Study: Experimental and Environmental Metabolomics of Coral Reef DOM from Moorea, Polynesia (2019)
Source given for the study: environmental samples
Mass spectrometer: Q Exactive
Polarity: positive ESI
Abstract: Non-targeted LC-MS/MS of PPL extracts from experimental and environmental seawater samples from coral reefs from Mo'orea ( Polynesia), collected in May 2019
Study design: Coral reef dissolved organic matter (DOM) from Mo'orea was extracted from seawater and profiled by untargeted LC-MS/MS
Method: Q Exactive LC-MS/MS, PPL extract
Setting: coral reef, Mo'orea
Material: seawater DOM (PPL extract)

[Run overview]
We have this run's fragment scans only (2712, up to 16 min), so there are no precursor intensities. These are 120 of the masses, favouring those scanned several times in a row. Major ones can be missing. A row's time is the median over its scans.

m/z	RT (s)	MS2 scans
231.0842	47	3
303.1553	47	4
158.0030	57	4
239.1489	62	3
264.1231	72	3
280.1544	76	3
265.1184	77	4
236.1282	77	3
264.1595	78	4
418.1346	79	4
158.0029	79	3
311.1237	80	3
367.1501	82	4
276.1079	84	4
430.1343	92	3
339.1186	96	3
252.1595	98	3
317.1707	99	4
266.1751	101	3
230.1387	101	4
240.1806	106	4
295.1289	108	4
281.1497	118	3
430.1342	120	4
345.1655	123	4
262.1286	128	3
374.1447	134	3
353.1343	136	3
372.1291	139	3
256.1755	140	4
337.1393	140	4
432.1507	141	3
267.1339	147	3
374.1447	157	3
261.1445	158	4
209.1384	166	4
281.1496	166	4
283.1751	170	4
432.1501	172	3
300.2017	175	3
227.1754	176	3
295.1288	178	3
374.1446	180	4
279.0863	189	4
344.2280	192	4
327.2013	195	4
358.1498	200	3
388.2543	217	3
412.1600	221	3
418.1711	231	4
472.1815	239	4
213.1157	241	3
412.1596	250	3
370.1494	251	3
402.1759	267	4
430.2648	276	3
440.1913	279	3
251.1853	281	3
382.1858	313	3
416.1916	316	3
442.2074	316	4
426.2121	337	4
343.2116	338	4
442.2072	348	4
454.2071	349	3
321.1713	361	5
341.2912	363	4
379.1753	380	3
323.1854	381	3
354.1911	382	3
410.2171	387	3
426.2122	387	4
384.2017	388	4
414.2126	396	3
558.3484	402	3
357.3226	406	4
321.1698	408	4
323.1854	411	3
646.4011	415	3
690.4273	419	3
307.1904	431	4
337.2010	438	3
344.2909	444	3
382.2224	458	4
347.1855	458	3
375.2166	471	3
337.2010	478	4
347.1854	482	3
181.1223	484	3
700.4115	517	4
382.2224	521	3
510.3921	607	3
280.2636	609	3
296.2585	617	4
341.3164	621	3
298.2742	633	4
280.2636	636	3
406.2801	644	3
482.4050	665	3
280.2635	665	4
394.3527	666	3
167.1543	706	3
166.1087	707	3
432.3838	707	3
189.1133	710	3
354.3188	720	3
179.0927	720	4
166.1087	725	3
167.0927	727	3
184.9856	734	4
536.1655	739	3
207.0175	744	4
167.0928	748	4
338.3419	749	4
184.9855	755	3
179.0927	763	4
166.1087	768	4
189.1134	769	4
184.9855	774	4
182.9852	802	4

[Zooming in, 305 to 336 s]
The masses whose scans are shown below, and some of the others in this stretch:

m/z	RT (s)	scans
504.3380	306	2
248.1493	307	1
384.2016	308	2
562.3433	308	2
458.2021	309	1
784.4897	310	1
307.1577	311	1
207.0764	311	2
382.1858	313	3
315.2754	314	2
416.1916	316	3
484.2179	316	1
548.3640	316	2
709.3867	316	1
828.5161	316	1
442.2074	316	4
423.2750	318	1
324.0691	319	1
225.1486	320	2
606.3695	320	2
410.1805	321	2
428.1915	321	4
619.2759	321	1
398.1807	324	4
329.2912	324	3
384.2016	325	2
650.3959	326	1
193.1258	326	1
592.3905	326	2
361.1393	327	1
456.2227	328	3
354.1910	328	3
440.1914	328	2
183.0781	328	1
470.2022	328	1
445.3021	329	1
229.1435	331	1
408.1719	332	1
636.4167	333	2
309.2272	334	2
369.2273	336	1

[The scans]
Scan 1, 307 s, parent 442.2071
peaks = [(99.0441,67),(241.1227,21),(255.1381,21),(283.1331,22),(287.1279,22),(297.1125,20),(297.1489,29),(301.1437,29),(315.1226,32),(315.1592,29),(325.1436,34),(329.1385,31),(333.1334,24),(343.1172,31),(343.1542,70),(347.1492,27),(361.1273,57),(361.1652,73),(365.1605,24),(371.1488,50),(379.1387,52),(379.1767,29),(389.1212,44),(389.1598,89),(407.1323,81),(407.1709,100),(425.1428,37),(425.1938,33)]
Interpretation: C21H32NO9+; most likely C21H28O9 as [M+NH4]+. No structure assigned. Estimated probability 0.97.
Fragment ions:
407.1709: C21H27O8+ (loss of H2O + NH3)
389.1598: C21H25O7+ (loss of 2 H2O + NH3)
379.1387: C19H23O8+
371.1488: C21H23O6+
365.1605: C19H25O7+ (loss of C2H7NO2)
361.1652: C20H25O6+
347.1492: C19H23O6+
343.1542: C20H23O5+
343.1172: C19H19O6+
333.1334: C18H21O6+
329.1385: C19H21O5+
325.1436: C20H21O4+
315.1592: C19H23O4+
315.1226: C18H19O5+
301.1437: C18H21O4+
297.1489: C19H21O3+
297.1125: C18H17O4+
283.1331: C18H19O3+
241.1227: C16H17O2+
99.0441: C5H7O2+

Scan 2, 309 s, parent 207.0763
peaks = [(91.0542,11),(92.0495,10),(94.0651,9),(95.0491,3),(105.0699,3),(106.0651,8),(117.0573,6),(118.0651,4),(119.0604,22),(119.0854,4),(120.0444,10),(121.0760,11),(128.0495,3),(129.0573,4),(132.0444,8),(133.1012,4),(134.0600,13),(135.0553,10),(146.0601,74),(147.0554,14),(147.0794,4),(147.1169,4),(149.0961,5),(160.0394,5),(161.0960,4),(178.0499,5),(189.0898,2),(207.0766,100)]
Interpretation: C10H11N2O3+; most likely C10H10N2O3 as [M+H]+. No structure assigned. Estimated probability 0.86.
Fragment ions:
207.0766: C10H11N2O3+ precursor
178.0499: C9H8NO3+ (loss of CH3N)
160.0394: C9H6NO2+ (loss of CH5NO)
147.0554: C8H7N2O+ (loss of C2H4O2)
146.0601: C9H8NO+ (loss of CH3NO2)
135.0553: C7H7N2O+ (loss of C3H4O2)
134.0600: C8H8NO+ (loss of C2H3NO2)
132.0444: C8H6NO+ (loss of C2H5NO2)
121.0760: C7H9N2+ (loss of C3H2O3)
120.0444: C7H6NO+ (loss of C3H5NO2)
119.0854: C9H11+ (loss of CN2O3)
119.0604: C7H7N2+ (loss of C3H4O3)
118.0651: C8H8N+ (loss of C2H3NO3)
106.0651: C7H8N+ (loss of C3H3NO3)
105.0699: C8H9+ (loss of C2H2N2O3)
94.0651: C6H8N+ (loss of C4H3NO3)
92.0495: C6H6N+ (loss of C4H5NO3)
91.0542: C7H7+ (loss of C3H4N2O3)

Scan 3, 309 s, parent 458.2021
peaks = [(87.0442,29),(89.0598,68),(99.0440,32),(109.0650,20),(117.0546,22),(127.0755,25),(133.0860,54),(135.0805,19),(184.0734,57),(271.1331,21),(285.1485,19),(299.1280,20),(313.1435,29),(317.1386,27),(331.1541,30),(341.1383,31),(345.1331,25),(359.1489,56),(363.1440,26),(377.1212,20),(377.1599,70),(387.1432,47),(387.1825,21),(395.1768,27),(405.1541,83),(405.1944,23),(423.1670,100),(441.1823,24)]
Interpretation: Small ions: 135.0805 C9H11O+, 133.0860 C6H13O3+, 127.0755 C7H11O2+, 117.0546 C5H9O3+, 109.0650 C7H9O+, 99.0440 C5H7O2+, 89.0598 C4H9O2+, 87.0442 C4H7O2+. Often a marker: 133.0860 (polyethylene glycol unit), 89.0598 (polyethylene glycol unit); isomers are possible. No formula scored well. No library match.

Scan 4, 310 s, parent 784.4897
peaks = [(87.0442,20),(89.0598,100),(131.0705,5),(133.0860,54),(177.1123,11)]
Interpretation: [M+NH4]+ of C34H70O18, probably HO-PEG17-OH, OCCOCCOCCOCCOCCOCCOCCOCCOCCOCCOCCOCCOCCOCCOCCOCCOCCO. Estimated probability 0.87.
Fragment ions:
177.1123: C8H17O4+
133.0860: C6H13O3+
131.0705: C6H11O3+
89.0598: C4H9O2+
87.0442: C4H7O2+
Ranked candidates for C34H70O18 [M+NH4]+:
0.87 HO-PEG17-OH, OCCOCCOCCOCCOCCOCCOCCOCCOCCOCCOCCOCCOCCOCCOCCOCCOCCO
0.13 none of these

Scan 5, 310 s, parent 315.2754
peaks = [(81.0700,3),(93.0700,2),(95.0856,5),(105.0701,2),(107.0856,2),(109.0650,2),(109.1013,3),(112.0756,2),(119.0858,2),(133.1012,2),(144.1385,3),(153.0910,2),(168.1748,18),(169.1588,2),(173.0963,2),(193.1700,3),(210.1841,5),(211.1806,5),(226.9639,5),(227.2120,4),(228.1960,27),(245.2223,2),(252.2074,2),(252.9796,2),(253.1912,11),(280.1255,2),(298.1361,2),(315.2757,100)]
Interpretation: Small ions: 168.1748 C11H22N+, 144.1385 C8H18NO+, 112.0756 C6H10NO+, 109.1013 C8H13+, 109.0650 C7H9O+, 107.0856 C8H11+, 105.0701 C8H9+, 95.0856 C7H11+, 93.0700 C7H9+, 81.0700 C6H9+. Tentative formulas, best first: C16H35N4O2+, score 0.14. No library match.

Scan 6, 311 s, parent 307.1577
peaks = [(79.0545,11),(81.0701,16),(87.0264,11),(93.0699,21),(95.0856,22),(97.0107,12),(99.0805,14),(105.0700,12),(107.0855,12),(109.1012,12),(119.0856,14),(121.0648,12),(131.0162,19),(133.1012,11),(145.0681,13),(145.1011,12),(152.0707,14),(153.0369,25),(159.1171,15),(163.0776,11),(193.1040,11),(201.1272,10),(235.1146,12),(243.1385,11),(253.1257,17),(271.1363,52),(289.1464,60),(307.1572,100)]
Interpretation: Mass differences fit H2O to 289.1464, 2 H2O to 271.1363, 3 H2O to 253.1257. Tentative formulas, best first: C14H27O5S+, score 0.87. If right, neutral C14H26O5S, [M+H]+. Under C14H27O5S+: assigned product ions: 289.1464 C14H25O4S+, 271.1363 C14H23O3S+, 253.1257 C14H21O2S+, 235.1146 C14H19OS+, 201.1272 C14H17O+, 193.1040 C12H17S+, 159.1171 C12H15+, 153.0369 C8H9OS+, 145.1011 C11H13+, 145.0681 C7H13OS+, 133.1012 C10H13+, 131.0162 C5H7O2S+, 121.0648 C8H9O+, 119.0856 C9H11+, 109.1012 C8H13+, 107.0855 C8H11+, 105.0700 C8H9+, 99.0805 C6H11O+, 97.0107 C5H5S+, 95.0856 C7H11+, 93.0699 C7H9+, 87.0264 C4H7S+, 81.0701 C6H9+, 79.0545 C6H7+. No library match.

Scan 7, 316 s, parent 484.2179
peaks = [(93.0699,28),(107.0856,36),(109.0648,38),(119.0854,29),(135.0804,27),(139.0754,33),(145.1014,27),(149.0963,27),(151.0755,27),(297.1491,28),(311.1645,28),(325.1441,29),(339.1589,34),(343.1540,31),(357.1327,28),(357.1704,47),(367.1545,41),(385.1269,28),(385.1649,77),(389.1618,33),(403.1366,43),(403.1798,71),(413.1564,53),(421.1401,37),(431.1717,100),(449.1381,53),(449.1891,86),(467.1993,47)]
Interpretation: C23H34NO10+; most likely C23H30O10 as [M+NH4]+. No structure assigned. Estimated probability 0.88.
Fragment ions:
385.1649: C22H25O6+
367.1545: C22H23O5+
357.1704: C21H25O5+
357.1327: C20H21O6+
343.1540: C20H23O5+
339.1589: C21H23O4+
325.1441: C20H21O4+
311.1645: C20H23O3+
151.0755: C9H11O2+
149.0963: C10H13O+
145.1014: C11H13+
139.0754: C8H11O2+
135.0804: C9H11O+
119.0854: C9H11+
109.0648: C7H9O+
107.0856: C8H11+
93.0699: C7H9+

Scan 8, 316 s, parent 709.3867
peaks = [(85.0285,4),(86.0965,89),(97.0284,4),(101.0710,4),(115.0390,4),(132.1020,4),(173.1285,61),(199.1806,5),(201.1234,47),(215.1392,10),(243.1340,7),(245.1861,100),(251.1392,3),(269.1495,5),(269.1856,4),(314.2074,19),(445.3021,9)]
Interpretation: Small ions: 173.1285 C8H17N2O2+, 86.0965 C5H12N+. Often a marker: 86.0965 (leucine or isoleucine immonium); isomers are possible. Tentative formulas, best first: C31H57N4O14+, score 0.14. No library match.

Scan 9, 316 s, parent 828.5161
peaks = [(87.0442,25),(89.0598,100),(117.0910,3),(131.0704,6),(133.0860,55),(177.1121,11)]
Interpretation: [M+NH4]+ of C36H74O19, probably OCCOCCOCCOCCOCCOCCOCCOCCOCCOCCOCCOCCOCCOCCOCCOCCOCCOCCO. Estimated probability 0.70.
Fragment ions:
177.1121: C8H17O4+
133.0860: C6H13O3+
131.0704: C6H11O3+
89.0598: C4H9O2+
87.0442: C4H7O2+
Ranked candidates for C36H74O19 [M+NH4]+:
0.70 OCCOCCOCCOCCOCCOCCOCCOCCOCCOCCOCCOCCOCCOCCOCCOCCOCCOCCO
0.30 none of these

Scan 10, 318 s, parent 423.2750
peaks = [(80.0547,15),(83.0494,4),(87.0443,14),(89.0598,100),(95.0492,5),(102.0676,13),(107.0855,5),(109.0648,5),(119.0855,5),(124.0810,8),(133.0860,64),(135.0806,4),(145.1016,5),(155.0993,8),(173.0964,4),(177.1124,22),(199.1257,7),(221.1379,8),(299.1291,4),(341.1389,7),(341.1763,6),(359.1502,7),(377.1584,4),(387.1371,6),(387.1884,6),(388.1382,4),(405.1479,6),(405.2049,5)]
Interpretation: Small ions: 133.0860 C6H13O3+, 119.0855 C9H11+, 109.0648 C7H9O+, 89.0598 C4H9O2+, 87.0443 C4H7O2+. Often a marker: 133.0860 (polyethylene glycol unit), 89.0598 (polyethylene glycol unit); isomers are possible. Tentative formulas, best first: C24H39O6+, score 0.13. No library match.

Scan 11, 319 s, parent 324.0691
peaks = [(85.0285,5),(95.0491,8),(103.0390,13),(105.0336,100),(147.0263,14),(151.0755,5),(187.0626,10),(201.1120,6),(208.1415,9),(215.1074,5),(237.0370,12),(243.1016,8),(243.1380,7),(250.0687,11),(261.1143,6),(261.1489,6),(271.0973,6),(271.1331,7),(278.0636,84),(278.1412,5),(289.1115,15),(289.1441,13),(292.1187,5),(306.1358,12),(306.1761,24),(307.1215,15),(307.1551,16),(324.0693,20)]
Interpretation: C18H14NO3S+; most likely C18H13NO3S as [M+H]+. No structure assigned. Estimated probability 0.82.
Fragment ions:
324.0693: C18H14NO3S+ precursor
278.0636: C17H12NOS+ (loss of CH2O2)
250.0687: C16H12NS+ (loss of C2H2O3)
237.0370: C15H9OS+ (loss of C3H5NO2)
187.0626: C11H9NO2+•
147.0263: C9H7S+ (loss of C9H7NO3)
105.0336: C7H5O+
103.0390: C4H7O3+
95.0491: C6H7O+
85.0285: C4H5O2+

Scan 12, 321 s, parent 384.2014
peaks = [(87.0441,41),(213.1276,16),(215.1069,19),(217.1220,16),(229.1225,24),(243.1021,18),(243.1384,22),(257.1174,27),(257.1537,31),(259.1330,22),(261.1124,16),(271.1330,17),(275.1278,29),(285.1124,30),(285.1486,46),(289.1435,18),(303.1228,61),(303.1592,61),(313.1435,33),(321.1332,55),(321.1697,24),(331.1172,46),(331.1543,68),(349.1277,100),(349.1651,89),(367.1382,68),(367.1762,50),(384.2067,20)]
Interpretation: C19H30NO7+; most likely C19H26O7 as [M+NH4]+. No structure assigned. Estimated probability 0.99.
Fragment ions:
367.1762: C19H27O7+ (loss of NH3)
349.1651: C19H25O6+ (loss of H2O + NH3)
331.1543: C19H23O5+ (loss of 2 H2O + NH3)
321.1697: C18H25O5+ (loss of CH5NO2)
321.1332: C17H21O6+
313.1435: C19H21O4+
303.1592: C18H23O4+
303.1228: C17H19O5+
289.1435: C17H21O4+
285.1486: C18H21O3+
285.1124: C17H17O4+
275.1278: C16H19O4+
271.1330: C17H19O3+
259.1330: C16H19O3+
257.1537: C17H21O2+
257.1174: C16H17O3+
243.1384: C16H19O2+
217.1220: C14H17O2+ (loss of C5H13NO5)
87.0441: C4H7O2+

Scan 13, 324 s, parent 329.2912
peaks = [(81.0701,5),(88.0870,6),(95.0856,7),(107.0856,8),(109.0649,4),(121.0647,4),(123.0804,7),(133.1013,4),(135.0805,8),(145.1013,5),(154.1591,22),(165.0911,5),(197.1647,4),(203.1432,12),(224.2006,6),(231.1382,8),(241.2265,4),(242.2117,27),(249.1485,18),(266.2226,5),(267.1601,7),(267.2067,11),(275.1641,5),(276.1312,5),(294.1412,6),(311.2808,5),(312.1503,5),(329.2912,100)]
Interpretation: Mass differences fit H2O to 311.2808. Small ions: 154.1591 C10H20N+, 123.0804 C8H11O+, 121.0647 C8H9O+, 109.0649 C7H9O+, 107.0856 C8H11+, 95.0856 C7H11+, 88.0870 C3H10N3+, 81.0701 C6H9+. No formula scored well. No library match.

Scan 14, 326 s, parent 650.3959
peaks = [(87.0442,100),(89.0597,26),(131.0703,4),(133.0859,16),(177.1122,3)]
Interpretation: [M+NH4]+ of C28H56O15, probably CC(=O)OCCOCCOCCOCCOCCOCCOCCOCCOCCOCCOCCOCCOCCO. Estimated probability 0.75.
Fragment ions:
133.0859: C6H13O3+
131.0703: C6H11O3+
89.0597: C4H9O2+
87.0442: C4H7O2+
Ranked candidates for C28H56O15 [M+NH4]+:
0.75 CC(=O)OCCOCCOCCOCCOCCOCCOCCOCCOCCOCCOCCOCCOCCO
0.25 none of these

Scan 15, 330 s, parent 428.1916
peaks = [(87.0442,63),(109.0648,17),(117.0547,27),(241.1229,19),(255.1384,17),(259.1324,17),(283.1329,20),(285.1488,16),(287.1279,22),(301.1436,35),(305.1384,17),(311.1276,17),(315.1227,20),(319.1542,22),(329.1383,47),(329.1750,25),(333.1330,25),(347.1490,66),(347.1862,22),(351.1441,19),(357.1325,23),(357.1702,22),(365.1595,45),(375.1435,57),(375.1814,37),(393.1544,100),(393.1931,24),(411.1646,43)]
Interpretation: C20H30NO9+; most likely C20H26O9 as [M+NH4]+. No structure assigned. Estimated probability 0.93.
Fragment ions:
411.1646: C20H27O9+ (loss of NH3)
393.1544: C20H25O8+ (loss of H2O + NH3)
375.1435: C20H23O7+ (loss of 2 H2O + NH3)
365.1595: C19H25O7+ (loss of CH5NO2)
357.1325: C20H21O6+
351.1441: C18H23O7+ (loss of C2H7NO2)
347.1490: C19H23O6+
333.1330: C18H21O6+
329.1383: C19H21O5+
319.1542: C18H23O5+ (loss of C2H7NO4)
315.1227: C18H19O5+
311.1276: C19H19O4+
305.1384: C17H21O5+ (loss of C3H9NO4)
301.1436: C18H21O4+
287.1279: C17H19O4+
285.1488: C18H21O3+
283.1329: C18H19O3+
259.1324: C16H19O3+ (loss of C4H11NO6)
255.1384: C17H19O2+
117.0547: C5H9O3+
109.0648: C7H9O+
87.0442: C4H7O2+

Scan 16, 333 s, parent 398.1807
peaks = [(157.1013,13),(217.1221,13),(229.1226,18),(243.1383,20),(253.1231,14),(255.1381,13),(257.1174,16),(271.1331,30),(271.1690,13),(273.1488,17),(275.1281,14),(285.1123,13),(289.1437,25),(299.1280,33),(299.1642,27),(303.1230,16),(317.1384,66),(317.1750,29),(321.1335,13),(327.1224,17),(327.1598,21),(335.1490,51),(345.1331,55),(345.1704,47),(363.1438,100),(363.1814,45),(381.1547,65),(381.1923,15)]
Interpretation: C19H28NO8+; most likely C19H24O8 as [M+NH4]+. No structure assigned. Estimated probability 0.98.
Fragment ions:
381.1547: C19H25O8+ (loss of NH3)
363.1438: C19H23O7+ (loss of H2O + NH3)
345.1331: C19H21O6+ (loss of 2 H2O + NH3)
335.1490: C18H23O6+ (loss of CH5NO2)
327.1224: C19H19O5+
321.1335: C17H21O6+ (loss of C2H7NO2)
317.1384: C18H21O5+
303.1230: C17H19O5+
299.1280: C18H19O4+
289.1437: C17H21O4+ (loss of C2H7NO4)
285.1123: C17H17O4+
275.1281: C16H19O4+ (loss of C3H9NO4)
273.1488: C17H21O3+ (loss of C2H7NO5)
271.1690: C18H23O2+ (loss of CH5NO6)
271.1331: C17H19O3+
257.1174: C16H17O3+
255.1381: C17H19O2+
253.1231: C17H17O2+
243.1383: C16H19O2+ (loss of C3H9NO6)
229.1226: C15H17O2+ (loss of C4H11NO6)
217.1221: C14H17O2+ (loss of C5H11NO6)
157.1013: C12H13+

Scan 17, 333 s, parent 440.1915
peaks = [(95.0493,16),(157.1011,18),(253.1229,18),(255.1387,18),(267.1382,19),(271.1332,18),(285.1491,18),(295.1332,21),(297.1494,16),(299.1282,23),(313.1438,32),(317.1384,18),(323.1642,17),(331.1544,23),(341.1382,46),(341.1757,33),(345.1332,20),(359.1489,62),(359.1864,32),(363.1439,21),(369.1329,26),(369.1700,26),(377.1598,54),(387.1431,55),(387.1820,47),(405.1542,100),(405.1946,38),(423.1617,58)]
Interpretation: C21H30NO9+; most likely C21H26O9 as [M+NH4]+. No structure assigned. Estimated probability 0.97.
Fragment ions:
405.1542: C21H25O8+ (loss of H2O + NH3)
387.1431: C21H23O7+ (loss of 2 H2O + NH3)
377.1598: C20H25O7+ (loss of CH5NO2)
369.1329: C21H21O6+
363.1439: C19H23O7+ (loss of C2H7NO2)
359.1489: C20H23O6+
345.1332: C19H21O6+
341.1382: C20H21O5+
331.1544: C19H23O5+ (loss of C2H7NO4)
317.1384: C18H21O5+ (loss of C3H9NO4)
313.1438: C19H21O4+
299.1282: C18H19O4+
297.1494: C19H21O3+
295.1332: C19H19O3+
285.1491: C18H21O3+ (loss of C3H9NO6)
271.1332: C17H19O3+ (loss of C4H11NO6)
267.1382: C18H19O2+
255.1387: C17H19O2+ (loss of C4H11NO7)
157.1011: C12H13+
95.0493: C6H7O+

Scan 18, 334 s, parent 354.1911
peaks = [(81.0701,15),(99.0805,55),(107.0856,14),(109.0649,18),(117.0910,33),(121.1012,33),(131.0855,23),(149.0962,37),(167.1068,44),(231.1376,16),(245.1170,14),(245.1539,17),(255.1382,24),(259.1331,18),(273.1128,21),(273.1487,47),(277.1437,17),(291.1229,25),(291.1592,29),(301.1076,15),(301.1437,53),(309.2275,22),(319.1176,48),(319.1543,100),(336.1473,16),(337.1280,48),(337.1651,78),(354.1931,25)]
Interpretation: Ion formula C18H28NO6+; adduct and structure open. Estimated probability 1.00.
Fragment ions:
354.1931: C18H28NO6+ precursor
337.1651: C18H25O6+ (loss of NH3)
319.1543: C18H23O5+ (loss of H2O + NH3)
301.1437: C18H21O4+ (loss of 2 H2O + NH3)
291.1592: C17H23O4+ (loss of CH5NO2)
291.1229: C16H19O5+
277.1437: C16H21O4+ (loss of C2H7NO2)
273.1487: C17H21O3+
273.1128: C16H17O4+
259.1331: C16H19O3+
255.1382: C17H19O2+
245.1539: C16H21O2+ (loss of C2H7NO4)
245.1170: C15H17O3+
231.1376: C15H19O2+ (loss of C3H9NO4)
167.1068: C10H15O2+ (loss of C8H13NO4)
149.0962: C10H13O+
131.0855: C10H11+
121.1012: C9H13+
117.0910: C6H13O2+
109.0649: C7H9O+
107.0856: C8H11+
99.0805: C6H11O+
81.0701: C6H9+

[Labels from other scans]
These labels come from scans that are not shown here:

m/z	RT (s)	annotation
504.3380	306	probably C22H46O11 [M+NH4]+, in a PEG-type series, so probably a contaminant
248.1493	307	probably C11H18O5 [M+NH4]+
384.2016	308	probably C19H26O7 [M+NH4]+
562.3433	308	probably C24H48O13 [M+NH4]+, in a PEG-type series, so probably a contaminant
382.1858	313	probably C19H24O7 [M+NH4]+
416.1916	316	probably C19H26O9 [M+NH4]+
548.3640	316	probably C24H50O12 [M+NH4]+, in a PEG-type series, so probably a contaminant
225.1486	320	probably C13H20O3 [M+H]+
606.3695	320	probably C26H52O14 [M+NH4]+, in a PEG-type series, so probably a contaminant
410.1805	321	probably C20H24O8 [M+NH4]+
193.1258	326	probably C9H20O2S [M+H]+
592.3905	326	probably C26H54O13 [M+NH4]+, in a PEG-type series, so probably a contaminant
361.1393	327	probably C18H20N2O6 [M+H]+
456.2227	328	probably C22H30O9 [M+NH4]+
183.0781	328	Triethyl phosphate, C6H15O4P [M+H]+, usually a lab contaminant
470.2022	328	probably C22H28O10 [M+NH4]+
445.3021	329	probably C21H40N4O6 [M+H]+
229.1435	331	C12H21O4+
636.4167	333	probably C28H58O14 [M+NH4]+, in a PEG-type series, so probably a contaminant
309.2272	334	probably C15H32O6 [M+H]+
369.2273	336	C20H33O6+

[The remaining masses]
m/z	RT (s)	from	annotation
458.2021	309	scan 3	unlabelled
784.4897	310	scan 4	likely HO-PEG17-OH, C34H70O18 [M+NH4]+, usually a lab contaminant
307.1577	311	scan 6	unlabelled
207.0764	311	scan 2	probably C10H10N2O3 [M+H]+
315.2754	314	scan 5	unlabelled
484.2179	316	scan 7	probably C23H30O10 [M+NH4]+
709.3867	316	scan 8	unlabelled
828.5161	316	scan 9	likely OCCOCCOCCOCCOCCOCCOCCOCCOCCOCCOCCOCCOCCOCCOCCOCCOCCOCCO, C36H74O19 [M+NH4]+, usually a lab contaminant
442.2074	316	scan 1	probably C21H28O9 [M+NH4]+
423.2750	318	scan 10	unlabelled
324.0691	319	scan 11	probably C18H13NO3S [M+H]+
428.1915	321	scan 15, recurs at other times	probably C20H26O9 [M+NH4]+ (perhaps background, or a peak's tail)
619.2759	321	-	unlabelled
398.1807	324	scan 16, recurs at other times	probably C19H24O8 [M+NH4]+ (perhaps background, or a peak's tail)
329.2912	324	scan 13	unlabelled
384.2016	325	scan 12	probably C19H26O7 [M+NH4]+
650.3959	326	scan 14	likely CC(=O)OCCOCCOCCOCCOCCOCCOCCOCCOCCOCCOCCOCCOCCO, C28H56O15 [M+NH4]+, usually a lab contaminant
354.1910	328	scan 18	C18H28NO6+
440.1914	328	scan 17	probably C21H26O9 [M+NH4]+
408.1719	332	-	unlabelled